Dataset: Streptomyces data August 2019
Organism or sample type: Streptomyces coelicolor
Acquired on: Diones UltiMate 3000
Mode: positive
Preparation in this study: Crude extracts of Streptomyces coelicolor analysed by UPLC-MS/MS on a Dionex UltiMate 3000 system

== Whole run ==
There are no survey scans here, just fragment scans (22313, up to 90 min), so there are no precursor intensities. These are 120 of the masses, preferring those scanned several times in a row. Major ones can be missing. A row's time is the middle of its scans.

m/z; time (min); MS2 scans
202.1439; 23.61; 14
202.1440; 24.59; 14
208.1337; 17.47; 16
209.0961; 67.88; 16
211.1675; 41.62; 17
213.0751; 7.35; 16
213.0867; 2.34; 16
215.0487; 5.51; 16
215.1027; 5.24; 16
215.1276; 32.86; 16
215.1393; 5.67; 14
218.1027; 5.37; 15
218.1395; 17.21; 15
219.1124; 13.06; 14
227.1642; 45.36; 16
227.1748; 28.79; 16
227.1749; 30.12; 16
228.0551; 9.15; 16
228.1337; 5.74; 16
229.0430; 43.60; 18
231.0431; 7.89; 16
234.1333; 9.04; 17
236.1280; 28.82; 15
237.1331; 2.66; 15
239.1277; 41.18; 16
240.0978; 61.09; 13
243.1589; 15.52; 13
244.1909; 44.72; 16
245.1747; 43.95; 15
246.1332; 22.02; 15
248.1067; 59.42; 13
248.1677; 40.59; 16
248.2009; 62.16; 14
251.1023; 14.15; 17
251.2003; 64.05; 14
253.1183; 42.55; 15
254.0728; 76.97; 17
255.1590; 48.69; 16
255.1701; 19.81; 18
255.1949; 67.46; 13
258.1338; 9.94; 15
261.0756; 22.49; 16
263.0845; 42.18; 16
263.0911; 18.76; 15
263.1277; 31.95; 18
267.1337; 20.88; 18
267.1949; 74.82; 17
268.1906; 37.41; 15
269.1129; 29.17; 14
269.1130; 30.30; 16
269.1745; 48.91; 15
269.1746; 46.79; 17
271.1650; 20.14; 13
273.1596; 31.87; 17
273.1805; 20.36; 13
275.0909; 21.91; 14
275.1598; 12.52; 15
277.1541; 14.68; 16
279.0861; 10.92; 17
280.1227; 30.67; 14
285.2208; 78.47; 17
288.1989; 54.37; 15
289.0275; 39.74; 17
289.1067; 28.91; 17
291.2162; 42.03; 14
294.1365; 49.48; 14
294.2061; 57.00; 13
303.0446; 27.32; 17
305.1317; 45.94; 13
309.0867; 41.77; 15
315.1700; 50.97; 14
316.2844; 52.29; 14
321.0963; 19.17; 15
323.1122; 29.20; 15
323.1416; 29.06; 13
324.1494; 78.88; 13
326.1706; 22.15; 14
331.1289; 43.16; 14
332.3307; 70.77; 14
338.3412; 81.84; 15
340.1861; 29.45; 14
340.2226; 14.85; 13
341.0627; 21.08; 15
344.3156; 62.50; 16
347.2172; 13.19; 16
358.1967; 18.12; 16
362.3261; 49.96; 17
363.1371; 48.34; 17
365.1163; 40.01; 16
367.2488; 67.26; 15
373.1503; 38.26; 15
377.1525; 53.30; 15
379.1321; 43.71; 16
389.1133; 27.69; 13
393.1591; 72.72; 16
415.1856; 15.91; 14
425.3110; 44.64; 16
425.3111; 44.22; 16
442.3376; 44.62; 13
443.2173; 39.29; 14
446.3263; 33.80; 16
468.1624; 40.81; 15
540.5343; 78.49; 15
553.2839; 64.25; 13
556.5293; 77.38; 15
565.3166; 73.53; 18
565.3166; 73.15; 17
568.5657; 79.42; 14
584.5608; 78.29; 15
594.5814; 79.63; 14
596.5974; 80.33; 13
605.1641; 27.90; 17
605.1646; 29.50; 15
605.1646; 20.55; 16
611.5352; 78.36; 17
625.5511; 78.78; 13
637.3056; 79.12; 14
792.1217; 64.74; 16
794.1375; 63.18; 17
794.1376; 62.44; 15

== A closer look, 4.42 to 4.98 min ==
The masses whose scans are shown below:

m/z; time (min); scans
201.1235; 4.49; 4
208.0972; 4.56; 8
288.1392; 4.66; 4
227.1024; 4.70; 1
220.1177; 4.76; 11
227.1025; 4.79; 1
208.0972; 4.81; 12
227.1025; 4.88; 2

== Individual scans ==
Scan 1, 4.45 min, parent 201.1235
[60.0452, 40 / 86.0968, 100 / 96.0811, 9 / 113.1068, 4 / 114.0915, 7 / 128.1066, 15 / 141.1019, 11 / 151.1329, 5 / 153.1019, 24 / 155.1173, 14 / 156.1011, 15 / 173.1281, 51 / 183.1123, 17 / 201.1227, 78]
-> Ion C9H17N2O3+, likely [M+H]+ of C9H16N2O3; structure open. Class: Carboxylic acids and derivatives.
Fragment ions:
60.0452 C2H6NO+ (loss of C7H11NO2)
86.0968 C5H12N+ (loss of C4H5NO3)
96.0811 C6H10N+ (loss of C3H7NO3)
113.1068 C6H13N2+ (loss of C3H4O3)
114.0915 C6H12NO+ (loss of C3H5NO2)
128.1066 C7H14NO+ (loss of C2H3NO2)
141.1019 C7H13N2O+ (loss of C2H4O2)
153.1019 C8H13N2O+ (loss of CH4O2)
155.1173 C8H15N2O+ (loss of CH2O2)
156.1011 C8H14NO2+ (loss of CH3NO)
173.1281 C8H17N2O2+ (loss of CO)
183.1123 C9H15N2O2+ (loss of H2O)
201.1227 C9H17N2O3+ (precursor)

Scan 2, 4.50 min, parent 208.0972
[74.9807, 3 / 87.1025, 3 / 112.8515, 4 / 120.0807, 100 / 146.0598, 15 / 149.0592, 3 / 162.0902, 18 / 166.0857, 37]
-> Likely N-acetylphenylalanine, CC(=O)NC(Cc1ccccc1)C(=O)O or a close isomer (C11H13NO3, [M+H]+). Class: Carboxylic acids and derivatives.
Structure candidates for C11H13NO3 [M+H]+, most likely first:
N-acetylphenylalanine, CC(=O)NC(Cc1ccccc1)C(=O)O, p=0.45
none of these, p=0.55
Fragment ions:
120.0807 C8H10N+ (loss of C3H4O3)
146.0598 C9H8NO+ (loss of C2H6O2)
162.0902 C10H12NO+ (loss of CH2O2)
166.0857 C9H12NO2+ (loss of C2H2O)

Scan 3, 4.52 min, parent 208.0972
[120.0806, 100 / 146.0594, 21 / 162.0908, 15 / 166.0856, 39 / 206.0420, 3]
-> Likely N-acetylphenylalanine, CC(=O)NC(Cc1ccccc1)C(=O)O or a close isomer (C11H13NO3, [M+H]+). Class: Carboxylic acids and derivatives.
Structure candidates for C11H13NO3 [M+H]+, most likely first:
N-acetylphenylalanine, CC(=O)NC(Cc1ccccc1)C(=O)O, p=0.45
none of these, p=0.55
Fragment ions:
120.0806 C8H10N+ (loss of C3H4O3)
146.0594 C9H8NO+ (loss of C2H6O2)
162.0908 C10H12NO+ (loss of CH2O2)
166.0856 C9H12NO2+ (loss of C2H2O)

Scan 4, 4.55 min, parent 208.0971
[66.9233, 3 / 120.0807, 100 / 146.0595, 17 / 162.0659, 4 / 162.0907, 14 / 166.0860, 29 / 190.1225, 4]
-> Likely N-acetylphenylalanine, CC(=O)NC(Cc1ccccc1)C(=O)O or a close isomer (C11H13NO3, [M+H]+).
Structure candidates for C11H13NO3 [M+H]+, most likely first:
N-acetylphenylalanine, CC(=O)NC(Cc1ccccc1)C(=O)O, p=0.45
none of these, p=0.55
Fragment ions:
120.0807 C8H10N+ (loss of C3H4O3)
146.0595 C9H8NO+ (loss of C2H6O2)
162.0907 C10H12NO+ (loss of CH2O2)
166.0860 C9H12NO2+ (loss of C2H2O)

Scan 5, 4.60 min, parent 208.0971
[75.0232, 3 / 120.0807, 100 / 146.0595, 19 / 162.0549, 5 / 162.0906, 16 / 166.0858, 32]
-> Likely N-acetylphenylalanine, CC(=O)NC(Cc1ccccc1)C(=O)O or a close isomer (C11H13NO3, [M+H]+). Class: Carboxylic acids and derivatives.
Structure candidates for C11H13NO3 [M+H]+, most likely first:
N-acetylphenylalanine, CC(=O)NC(Cc1ccccc1)C(=O)O, p=0.45
none of these, p=0.55
Fragment ions:
120.0807 C8H10N+ (loss of C3H4O3)
146.0595 C9H8NO+ (loss of C2H6O2)
162.0549 C9H8NO2+ (loss of C2H6O)
162.0906 C10H12NO+ (loss of CH2O2)
166.0858 C9H12NO2+ (loss of C2H2O)

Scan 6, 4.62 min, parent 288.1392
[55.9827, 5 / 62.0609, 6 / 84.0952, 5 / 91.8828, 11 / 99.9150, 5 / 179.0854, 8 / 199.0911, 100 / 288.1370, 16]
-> Composition C17H19FNO2+; not identified further. Class: Benzene and substituted derivatives.
Fragment ions:
62.0609 C2H8NO+
199.0911 C14H12F+ (loss of C3H7NO2)
288.1370 C17H19FNO2+ (precursor)

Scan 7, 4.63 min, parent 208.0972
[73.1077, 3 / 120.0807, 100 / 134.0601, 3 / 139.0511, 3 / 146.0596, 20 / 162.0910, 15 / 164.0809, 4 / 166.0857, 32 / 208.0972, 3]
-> Likely N-acetylphenylalanine, CC(=O)NC(Cc1ccccc1)C(=O)O or a close isomer (C11H13NO3, [M+H]+). Class: Carboxylic acids and derivatives.
Structure candidates for C11H13NO3 [M+H]+, most likely first:
N-acetylphenylalanine, CC(=O)NC(Cc1ccccc1)C(=O)O, p=0.45
none of these, p=0.55
Fragment ions:
120.0807 C8H10N+ (loss of C3H4O3)
146.0596 C9H8NO+ (loss of C2H6O2)
162.0910 C10H12NO+ (loss of CH2O2)
166.0857 C9H12NO2+ (loss of C2H2O)
208.0972 C11H14NO3+ (precursor)

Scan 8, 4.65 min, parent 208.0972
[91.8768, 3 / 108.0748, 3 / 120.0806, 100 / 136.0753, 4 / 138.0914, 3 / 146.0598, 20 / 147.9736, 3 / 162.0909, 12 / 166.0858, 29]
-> Likely N-acetylphenylalanine, CC(=O)NC(Cc1ccccc1)C(=O)O or a close isomer (C11H13NO3, [M+H]+). Class: Carboxylic acids and derivatives.
Structure candidates for C11H13NO3 [M+H]+, most likely first:
N-acetylphenylalanine, CC(=O)NC(Cc1ccccc1)C(=O)O, p=0.45
none of these, p=0.55
Fragment ions:
120.0806 C8H10N+ (loss of C3H4O3)
146.0598 C9H8NO+ (loss of C2H6O2)
162.0909 C10H12NO+ (loss of CH2O2)
166.0858 C9H12NO2+ (loss of C2H2O)

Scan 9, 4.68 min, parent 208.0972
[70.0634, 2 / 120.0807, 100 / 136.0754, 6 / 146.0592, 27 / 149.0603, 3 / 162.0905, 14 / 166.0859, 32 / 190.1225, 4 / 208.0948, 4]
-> Likely N-acetylphenylalanine, CC(=O)NC(Cc1ccccc1)C(=O)O or a close isomer (C11H13NO3, [M+H]+). Class: Carboxylic acids and derivatives.
Structure candidates for C11H13NO3 [M+H]+, most likely first:
N-acetylphenylalanine, CC(=O)NC(Cc1ccccc1)C(=O)O, p=0.45
none of these, p=0.55
Fragment ions:
120.0807 C8H10N+ (loss of C3H4O3)
136.0754 C8H10NO+ (loss of C3H4O2)
146.0592 C9H8NO+ (loss of C2H6O2)
162.0905 C10H12NO+ (loss of CH2O2)
166.0859 C9H12NO2+ (loss of C2H2O)
208.0948 C11H14NO3+ (precursor)

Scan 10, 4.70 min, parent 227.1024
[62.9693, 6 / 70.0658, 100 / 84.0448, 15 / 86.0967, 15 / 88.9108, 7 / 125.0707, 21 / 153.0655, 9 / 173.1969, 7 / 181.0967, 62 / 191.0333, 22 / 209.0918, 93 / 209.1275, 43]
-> [M+H]+ of C10H14N2O4; a weak lead is Cyclo(Pro-Glu), O=C(O)CCC1NC(=O)C2CCCN2C1=O or something close to it. Class: Carboxylic acids and derivatives.
Fragment ions:
70.0658 C4H8N+ (loss of C6H7NO4)
84.0448 C4H6NO+ (loss of C6H9NO3)
86.0967 C5H12N+ (loss of C5H3NO4)
125.0707 C6H9N2O+ (loss of C4H6O3)
153.0655 C7H9N2O2+ (loss of C3H6O2)
181.0967 C9H13N2O2+ (loss of CH2O2)
209.0918 C10H13N2O3+ (loss of H2O)

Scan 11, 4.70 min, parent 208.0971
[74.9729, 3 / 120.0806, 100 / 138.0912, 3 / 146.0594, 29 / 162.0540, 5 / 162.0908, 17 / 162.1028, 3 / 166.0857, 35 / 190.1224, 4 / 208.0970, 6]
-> Likely N-acetylphenylalanine, CC(=O)NC(Cc1ccccc1)C(=O)O or a close isomer (C11H13NO3, [M+H]+). Class: Carboxylic acids and derivatives.
Structure candidates for C11H13NO3 [M+H]+, most likely first:
N-acetylphenylalanine, CC(=O)NC(Cc1ccccc1)C(=O)O, p=0.45
none of these, p=0.55
Fragment ions:
120.0806 C8H10N+ (loss of C3H4O3)
146.0594 C9H8NO+ (loss of C2H6O2)
162.0540 C9H8NO2+ (loss of C2H6O)
162.0908 C10H12NO+ (loss of CH2O2)
166.0857 C9H12NO2+ (loss of C2H2O)
208.0970 C11H14NO3+ (precursor)

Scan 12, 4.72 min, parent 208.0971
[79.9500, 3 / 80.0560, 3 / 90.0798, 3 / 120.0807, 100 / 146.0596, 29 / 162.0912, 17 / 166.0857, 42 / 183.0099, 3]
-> Likely N-acetylphenylalanine, CC(=O)NC(Cc1ccccc1)C(=O)O or a close isomer (C11H13NO3, [M+H]+). Class: Carboxylic acids and derivatives.
Structure candidates for C11H13NO3 [M+H]+, most likely first:
N-acetylphenylalanine, CC(=O)NC(Cc1ccccc1)C(=O)O, p=0.45
none of these, p=0.55
Fragment ions:
120.0807 C8H10N+ (loss of C3H4O3)
146.0596 C9H8NO+ (loss of C2H6O2)
162.0912 C10H12NO+ (loss of CH2O2)
166.0857 C9H12NO2+ (loss of C2H2O)

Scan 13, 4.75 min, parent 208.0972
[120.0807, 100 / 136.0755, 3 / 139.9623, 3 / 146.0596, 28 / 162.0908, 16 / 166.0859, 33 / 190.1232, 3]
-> Likely N-acetylphenylalanine, CC(=O)NC(Cc1ccccc1)C(=O)O or a close isomer (C11H13NO3, [M+H]+). Class: Carboxylic acids and derivatives.
Structure candidates for C11H13NO3 [M+H]+, most likely first:
N-acetylphenylalanine, CC(=O)NC(Cc1ccccc1)C(=O)O, p=0.45
none of these, p=0.55
Fragment ions:
120.0807 C8H10N+ (loss of C3H4O3)
146.0596 C9H8NO+ (loss of C2H6O2)
162.0908 C10H12NO+ (loss of CH2O2)
166.0859 C9H12NO2+ (loss of C2H2O)

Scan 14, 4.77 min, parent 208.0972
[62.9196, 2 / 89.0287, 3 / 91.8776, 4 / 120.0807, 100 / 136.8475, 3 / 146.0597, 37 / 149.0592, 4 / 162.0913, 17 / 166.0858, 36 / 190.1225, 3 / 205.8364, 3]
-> Likely N-acetylphenylalanine, CC(=O)NC(Cc1ccccc1)C(=O)O or a close isomer (C11H13NO3, [M+H]+).
Structure candidates for C11H13NO3 [M+H]+, most likely first:
N-acetylphenylalanine, CC(=O)NC(Cc1ccccc1)C(=O)O, p=0.44
none of these, p=0.56
Fragment ions:
120.0807 C8H10N+ (loss of C3H4O3)
146.0597 C9H8NO+ (loss of C2H6O2)
162.0913 C10H12NO+ (loss of CH2O2)
166.0858 C9H12NO2+ (loss of C2H2O)

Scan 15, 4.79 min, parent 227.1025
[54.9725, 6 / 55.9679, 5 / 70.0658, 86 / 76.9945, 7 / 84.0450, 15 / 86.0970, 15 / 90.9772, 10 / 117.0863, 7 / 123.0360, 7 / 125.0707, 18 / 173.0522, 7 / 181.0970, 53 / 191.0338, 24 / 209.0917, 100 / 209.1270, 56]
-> [M+H]+ of C10H14N2O4; a weak lead is Cyclo(Pro-Glu), O=C(O)CCC1NC(=O)C2CCCN2C1=O or something close to it.
Fragment ions:
70.0658 C4H8N+ (loss of C6H7NO4)
84.0450 C4H6NO+ (loss of C6H9NO3)
86.0970 C5H12N+ (loss of C5H3NO4)
125.0707 C6H9N2O+ (loss of C4H6O3)
181.0970 C9H13N2O2+ (loss of CH2O2)
209.0917 C10H13N2O3+ (loss of H2O)

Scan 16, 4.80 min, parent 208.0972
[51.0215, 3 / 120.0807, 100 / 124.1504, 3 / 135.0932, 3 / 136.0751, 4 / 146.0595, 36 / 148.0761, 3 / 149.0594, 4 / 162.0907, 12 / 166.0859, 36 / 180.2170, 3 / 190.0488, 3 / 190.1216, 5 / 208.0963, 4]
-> Likely N-acetylphenylalanine, CC(=O)NC(Cc1ccccc1)C(=O)O or a close isomer (C11H13NO3, [M+H]+). Class: Carboxylic acids and derivatives.
Structure candidates for C11H13NO3 [M+H]+, most likely first:
N-acetylphenylalanine, CC(=O)NC(Cc1ccccc1)C(=O)O, p=0.45
none of these, p=0.55
Fragment ions:
120.0807 C8H10N+ (loss of C3H4O3)
146.0595 C9H8NO+ (loss of C2H6O2)
162.0907 C10H12NO+ (loss of CH2O2)
166.0859 C9H12NO2+ (loss of C2H2O)
208.0963 C11H14NO3+ (precursor)

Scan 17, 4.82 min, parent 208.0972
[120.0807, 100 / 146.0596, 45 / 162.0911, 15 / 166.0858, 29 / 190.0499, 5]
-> [M+H]+ of C11H13NO3; best candidate, uncertain: N-acetylphenylalanine, CC(=O)NC(Cc1ccccc1)C(=O)O.
Structure candidates for C11H13NO3 [M+H]+, most likely first:
N-acetylphenylalanine, CC(=O)NC(Cc1ccccc1)C(=O)O, p=0.69
none of these, p=0.31
Fragment ions:
120.0807 C8H10N+ (loss of C3H4O3)
146.0596 C9H8NO+ (loss of C2H6O2)
162.0911 C10H12NO+ (loss of CH2O2)
166.0858 C9H12NO2+ (loss of C2H2O)

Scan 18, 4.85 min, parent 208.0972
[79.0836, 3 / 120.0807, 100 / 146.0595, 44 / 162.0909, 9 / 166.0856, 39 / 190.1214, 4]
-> Likely N-acetylphenylalanine, CC(=O)NC(Cc1ccccc1)C(=O)O or a close isomer (C11H13NO3, [M+H]+).
Structure candidates for C11H13NO3 [M+H]+, most likely first:
N-acetylphenylalanine, CC(=O)NC(Cc1ccccc1)C(=O)O, p=0.45
none of these, p=0.55
Fragment ions:
120.0807 C8H10N+ (loss of C3H4O3)
146.0595 C9H8NO+ (loss of C2H6O2)
162.0909 C10H12NO+ (loss of CH2O2)
166.0856 C9H12NO2+ (loss of C2H2O)

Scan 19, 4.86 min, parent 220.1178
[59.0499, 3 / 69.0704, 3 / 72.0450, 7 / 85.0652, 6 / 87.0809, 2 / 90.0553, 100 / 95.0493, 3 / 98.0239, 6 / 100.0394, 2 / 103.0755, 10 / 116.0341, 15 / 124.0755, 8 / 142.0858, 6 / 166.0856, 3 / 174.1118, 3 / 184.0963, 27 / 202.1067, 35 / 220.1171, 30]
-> Level 2: pantothenic acid | C9H17NO5 | [M+H]+ | C(=O)(NCCC(=O)O)C(O)C(C)(C)CO. Class: Organic oxygen compounds > Organooxygen compounds.
Fragment ions:
59.0499 C3H7O+ (loss of C6H11NO4)
69.0704 C5H9+ (loss of C4H9NO5)
72.0450 C3H6NO+ (loss of C6H12O4)
85.0652 C5H9O+ (loss of C4H9NO4)
87.0809 C5H11O+ (loss of C4H7NO4)
90.0553 C3H8NO2+ (loss of C6H10O3)
95.0493 C6H7O+
98.0239 C4H4NO2+
100.0394 C4H6NO2+ (loss of C5H12O3)
103.0755 C5H11O2+ (*C(O)C(C)(C)CO)
116.0341 C4H6NO3+ (*C(=O)NCCC(=O)O)
124.0755 C7H10NO+
142.0858 C7H12NO2+ (loss of C2H6O3)
166.0856 C9H12NO2+ (loss of 3 H2O)
174.1118 C8H16NO3+ (loss of CH2O2)
184.0963 C9H14NO3+ (loss of 2 H2O)
202.1067 C9H16NO4+ (loss of H2O)
220.1171 C9H18NO5+ (precursor)

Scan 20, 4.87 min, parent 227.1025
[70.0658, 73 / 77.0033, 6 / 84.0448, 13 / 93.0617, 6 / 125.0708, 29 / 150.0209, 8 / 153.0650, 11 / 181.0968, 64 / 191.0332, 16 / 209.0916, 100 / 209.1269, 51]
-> [M+H]+ of C10H14N2O4; a weak lead is Cyclo(Pro-Glu), O=C(O)CCC1NC(=O)C2CCCN2C1=O or something close to it. Class: Carboxylic acids and derivatives.
Fragment ions:
70.0658 C4H8N+ (loss of C6H7NO4)
84.0448 C4H6NO+ (loss of C6H9NO3)
125.0708 C6H9N2O+ (loss of C4H6O3)
153.0650 C7H9N2O2+ (loss of C3H6O2)
181.0968 C9H13N2O2+ (loss of CH2O2)
209.0916 C10H13N2O3+ (loss of H2O)

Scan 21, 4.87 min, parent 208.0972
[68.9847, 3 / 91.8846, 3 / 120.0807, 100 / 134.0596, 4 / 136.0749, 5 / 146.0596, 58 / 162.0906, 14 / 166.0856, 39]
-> Likely N-acetylphenylalanine, CC(=O)NC(Cc1ccccc1)C(=O)O or a close isomer (C11H13NO3, [M+H]+). Class: Carboxylic acids and derivatives.
Structure candidates for C11H13NO3 [M+H]+, most likely first:
N-acetylphenylalanine, CC(=O)NC(Cc1ccccc1)C(=O)O, p=0.44
none of these, p=0.56
Fragment ions:
120.0807 C8H10N+ (loss of C3H4O3)
134.0596 C8H8NO+ (loss of C3H6O2)
136.0749 C8H10NO+ (loss of C3H4O2)
146.0596 C9H8NO+ (loss of C2H6O2)
162.0906 C10H12NO+ (loss of CH2O2)
166.0856 C9H12NO2+ (loss of C2H2O)

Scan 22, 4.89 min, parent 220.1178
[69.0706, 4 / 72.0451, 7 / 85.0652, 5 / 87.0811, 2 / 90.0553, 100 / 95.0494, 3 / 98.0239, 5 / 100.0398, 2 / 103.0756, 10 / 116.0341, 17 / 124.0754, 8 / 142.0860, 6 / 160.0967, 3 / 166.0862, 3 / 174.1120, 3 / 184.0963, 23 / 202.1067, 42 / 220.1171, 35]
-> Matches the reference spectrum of pantothenic acid. Formula C9H17NO5, ion [M+H]+, structure CC(C)(CO)C(O)C(=O)NCCC(=O)O. (Organooxygen compounds).
Fragment ions:
69.0706 C5H9+ (loss of C4H9NO5)
72.0451 C3H6NO+ (loss of C6H12O4)
85.0652 C5H9O+ (loss of C4H9NO4)
87.0811 C5H11O+ (loss of C4H7NO4)
90.0553 C3H8NO2+ (loss of C6H10O3)
95.0494 C6H7O+
98.0239 C4H4NO2+
100.0398 C4H6NO2+ (loss of C5H12O3)
103.0756 C5H11O2+ (*C(O)C(C)(C)CO)
116.0341 C4H6NO3+ (*C(=O)NCCC(=O)O)
124.0754 C7H10NO+
142.0860 C7H12NO2+ (loss of C2H6O3)
160.0967 C7H14NO3+ (*CNC(=O)C(O)C(C)(C)CO)
166.0862 C9H12NO2+ (loss of 3 H2O)
174.1120 C8H16NO3+ (loss of CH2O2)
184.0963 C9H14NO3+ (loss of 2 H2O)
202.1067 C9H16NO4+ (loss of H2O)
220.1171 C9H18NO5+ (precursor)

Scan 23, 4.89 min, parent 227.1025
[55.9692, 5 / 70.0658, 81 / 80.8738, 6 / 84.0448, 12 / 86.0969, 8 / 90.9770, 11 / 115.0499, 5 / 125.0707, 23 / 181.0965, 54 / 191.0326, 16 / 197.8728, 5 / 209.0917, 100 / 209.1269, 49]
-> [M+H]+ of C10H14N2O4; a weak lead is Cyclo(Pro-Glu), O=C(O)CCC1NC(=O)C2CCCN2C1=O or something close to it. Class: Carboxylic acids and derivatives.
Fragment ions:
70.0658 C4H8N+ (loss of C6H7NO4)
84.0448 C4H6NO+ (loss of C6H9NO3)
86.0969 C5H12N+ (loss of C5H3NO4)
115.0499 C4H7N2O2+ (loss of C6H8O2)
125.0707 C6H9N2O+ (loss of C4H6O3)
181.0965 C9H13N2O2+ (loss of CH2O2)
209.0917 C10H13N2O3+ (loss of H2O)

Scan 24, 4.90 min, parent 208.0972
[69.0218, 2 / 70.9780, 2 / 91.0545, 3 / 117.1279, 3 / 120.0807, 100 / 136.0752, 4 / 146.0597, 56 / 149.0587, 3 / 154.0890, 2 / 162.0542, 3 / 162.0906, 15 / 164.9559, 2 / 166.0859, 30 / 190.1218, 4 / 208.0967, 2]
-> Likely N-acetylphenylalanine, CC(=O)NC(Cc1ccccc1)C(=O)O or a close isomer (C11H13NO3, [M+H]+). Class: Carboxylic acids and derivatives.
Structure candidates for C11H13NO3 [M+H]+, most likely first:
N-acetylphenylalanine, CC(=O)NC(Cc1ccccc1)C(=O)O, p=0.44
none of these, p=0.56
Fragment ions:
120.0807 C8H10N+ (loss of C3H4O3)
136.0752 C8H10NO+ (loss of C3H4O2)
146.0597 C9H8NO+ (loss of C2H6O2)
162.0906 C10H12NO+ (loss of CH2O2)
166.0859 C9H12NO2+ (loss of C2H2O)
208.0967 C11H14NO3+ (precursor)

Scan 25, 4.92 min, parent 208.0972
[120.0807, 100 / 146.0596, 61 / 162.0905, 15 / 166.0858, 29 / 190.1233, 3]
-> [M+H]+ of C11H13NO3; best candidate, uncertain: N-acetylphenylalanine, CC(=O)NC(Cc1ccccc1)C(=O)O.
Structure candidates for C11H13NO3 [M+H]+, most likely first:
N-acetylphenylalanine, CC(=O)NC(Cc1ccccc1)C(=O)O, p=0.69
none of these, p=0.31
Fragment ions:
120.0807 C8H10N+ (loss of C3H4O3)
146.0596 C9H8NO+ (loss of C2H6O2)
162.0905 C10H12NO+ (loss of CH2O2)
166.0858 C9H12NO2+ (loss of C2H2O)

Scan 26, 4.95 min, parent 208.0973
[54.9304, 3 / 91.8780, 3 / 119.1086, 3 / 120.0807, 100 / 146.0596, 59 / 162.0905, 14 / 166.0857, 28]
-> [M+H]+ of C11H13NO3; best candidate, uncertain: N-acetylphenylalanine, CC(=O)NC(Cc1ccccc1)C(=O)O.
Structure candidates for C11H13NO3 [M+H]+, most likely first:
N-acetylphenylalanine, CC(=O)NC(Cc1ccccc1)C(=O)O, p=0.69
none of these, p=0.31
Fragment ions:
120.0807 C8H10N+ (loss of C3H4O3)
146.0596 C9H8NO+ (loss of C2H6O2)
162.0905 C10H12NO+ (loss of CH2O2)
166.0857 C9H12NO2+ (loss of C2H2O)

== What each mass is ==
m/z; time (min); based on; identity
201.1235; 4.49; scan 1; probably C9H16N2O3 [M+H]+
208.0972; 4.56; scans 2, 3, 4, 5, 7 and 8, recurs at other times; likely N-acetylphenylalanine or an isomer, C11H13NO3 [M+H]+ (perhaps background, or a peak's tail)
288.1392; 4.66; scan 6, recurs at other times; C17H19FNO2+ (perhaps background, or a peak's tail)
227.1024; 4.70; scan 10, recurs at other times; tentatively Cyclo(Pro-Glu) or an isomer, C10H14N2O4 [M+H]+ (perhaps background, or a peak's tail)
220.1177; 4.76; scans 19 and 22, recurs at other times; putatively pantothenic acid, C9H17NO5 [M+H]+ (perhaps background, or a peak's tail)
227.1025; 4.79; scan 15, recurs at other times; tentatively Cyclo(Pro-Glu) or an isomer, C10H14N2O4 [M+H]+ (perhaps background, or a peak's tail)
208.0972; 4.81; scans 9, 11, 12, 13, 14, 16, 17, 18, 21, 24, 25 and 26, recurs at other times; likely N-acetylphenylalanine or an isomer, C11H13NO3 [M+H]+ (perhaps background, or a peak's tail)
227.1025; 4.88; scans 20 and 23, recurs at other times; tentatively Cyclo(Pro-Glu) or an isomer, C10H14N2O4 [M+H]+ (perhaps background, or a peak's tail)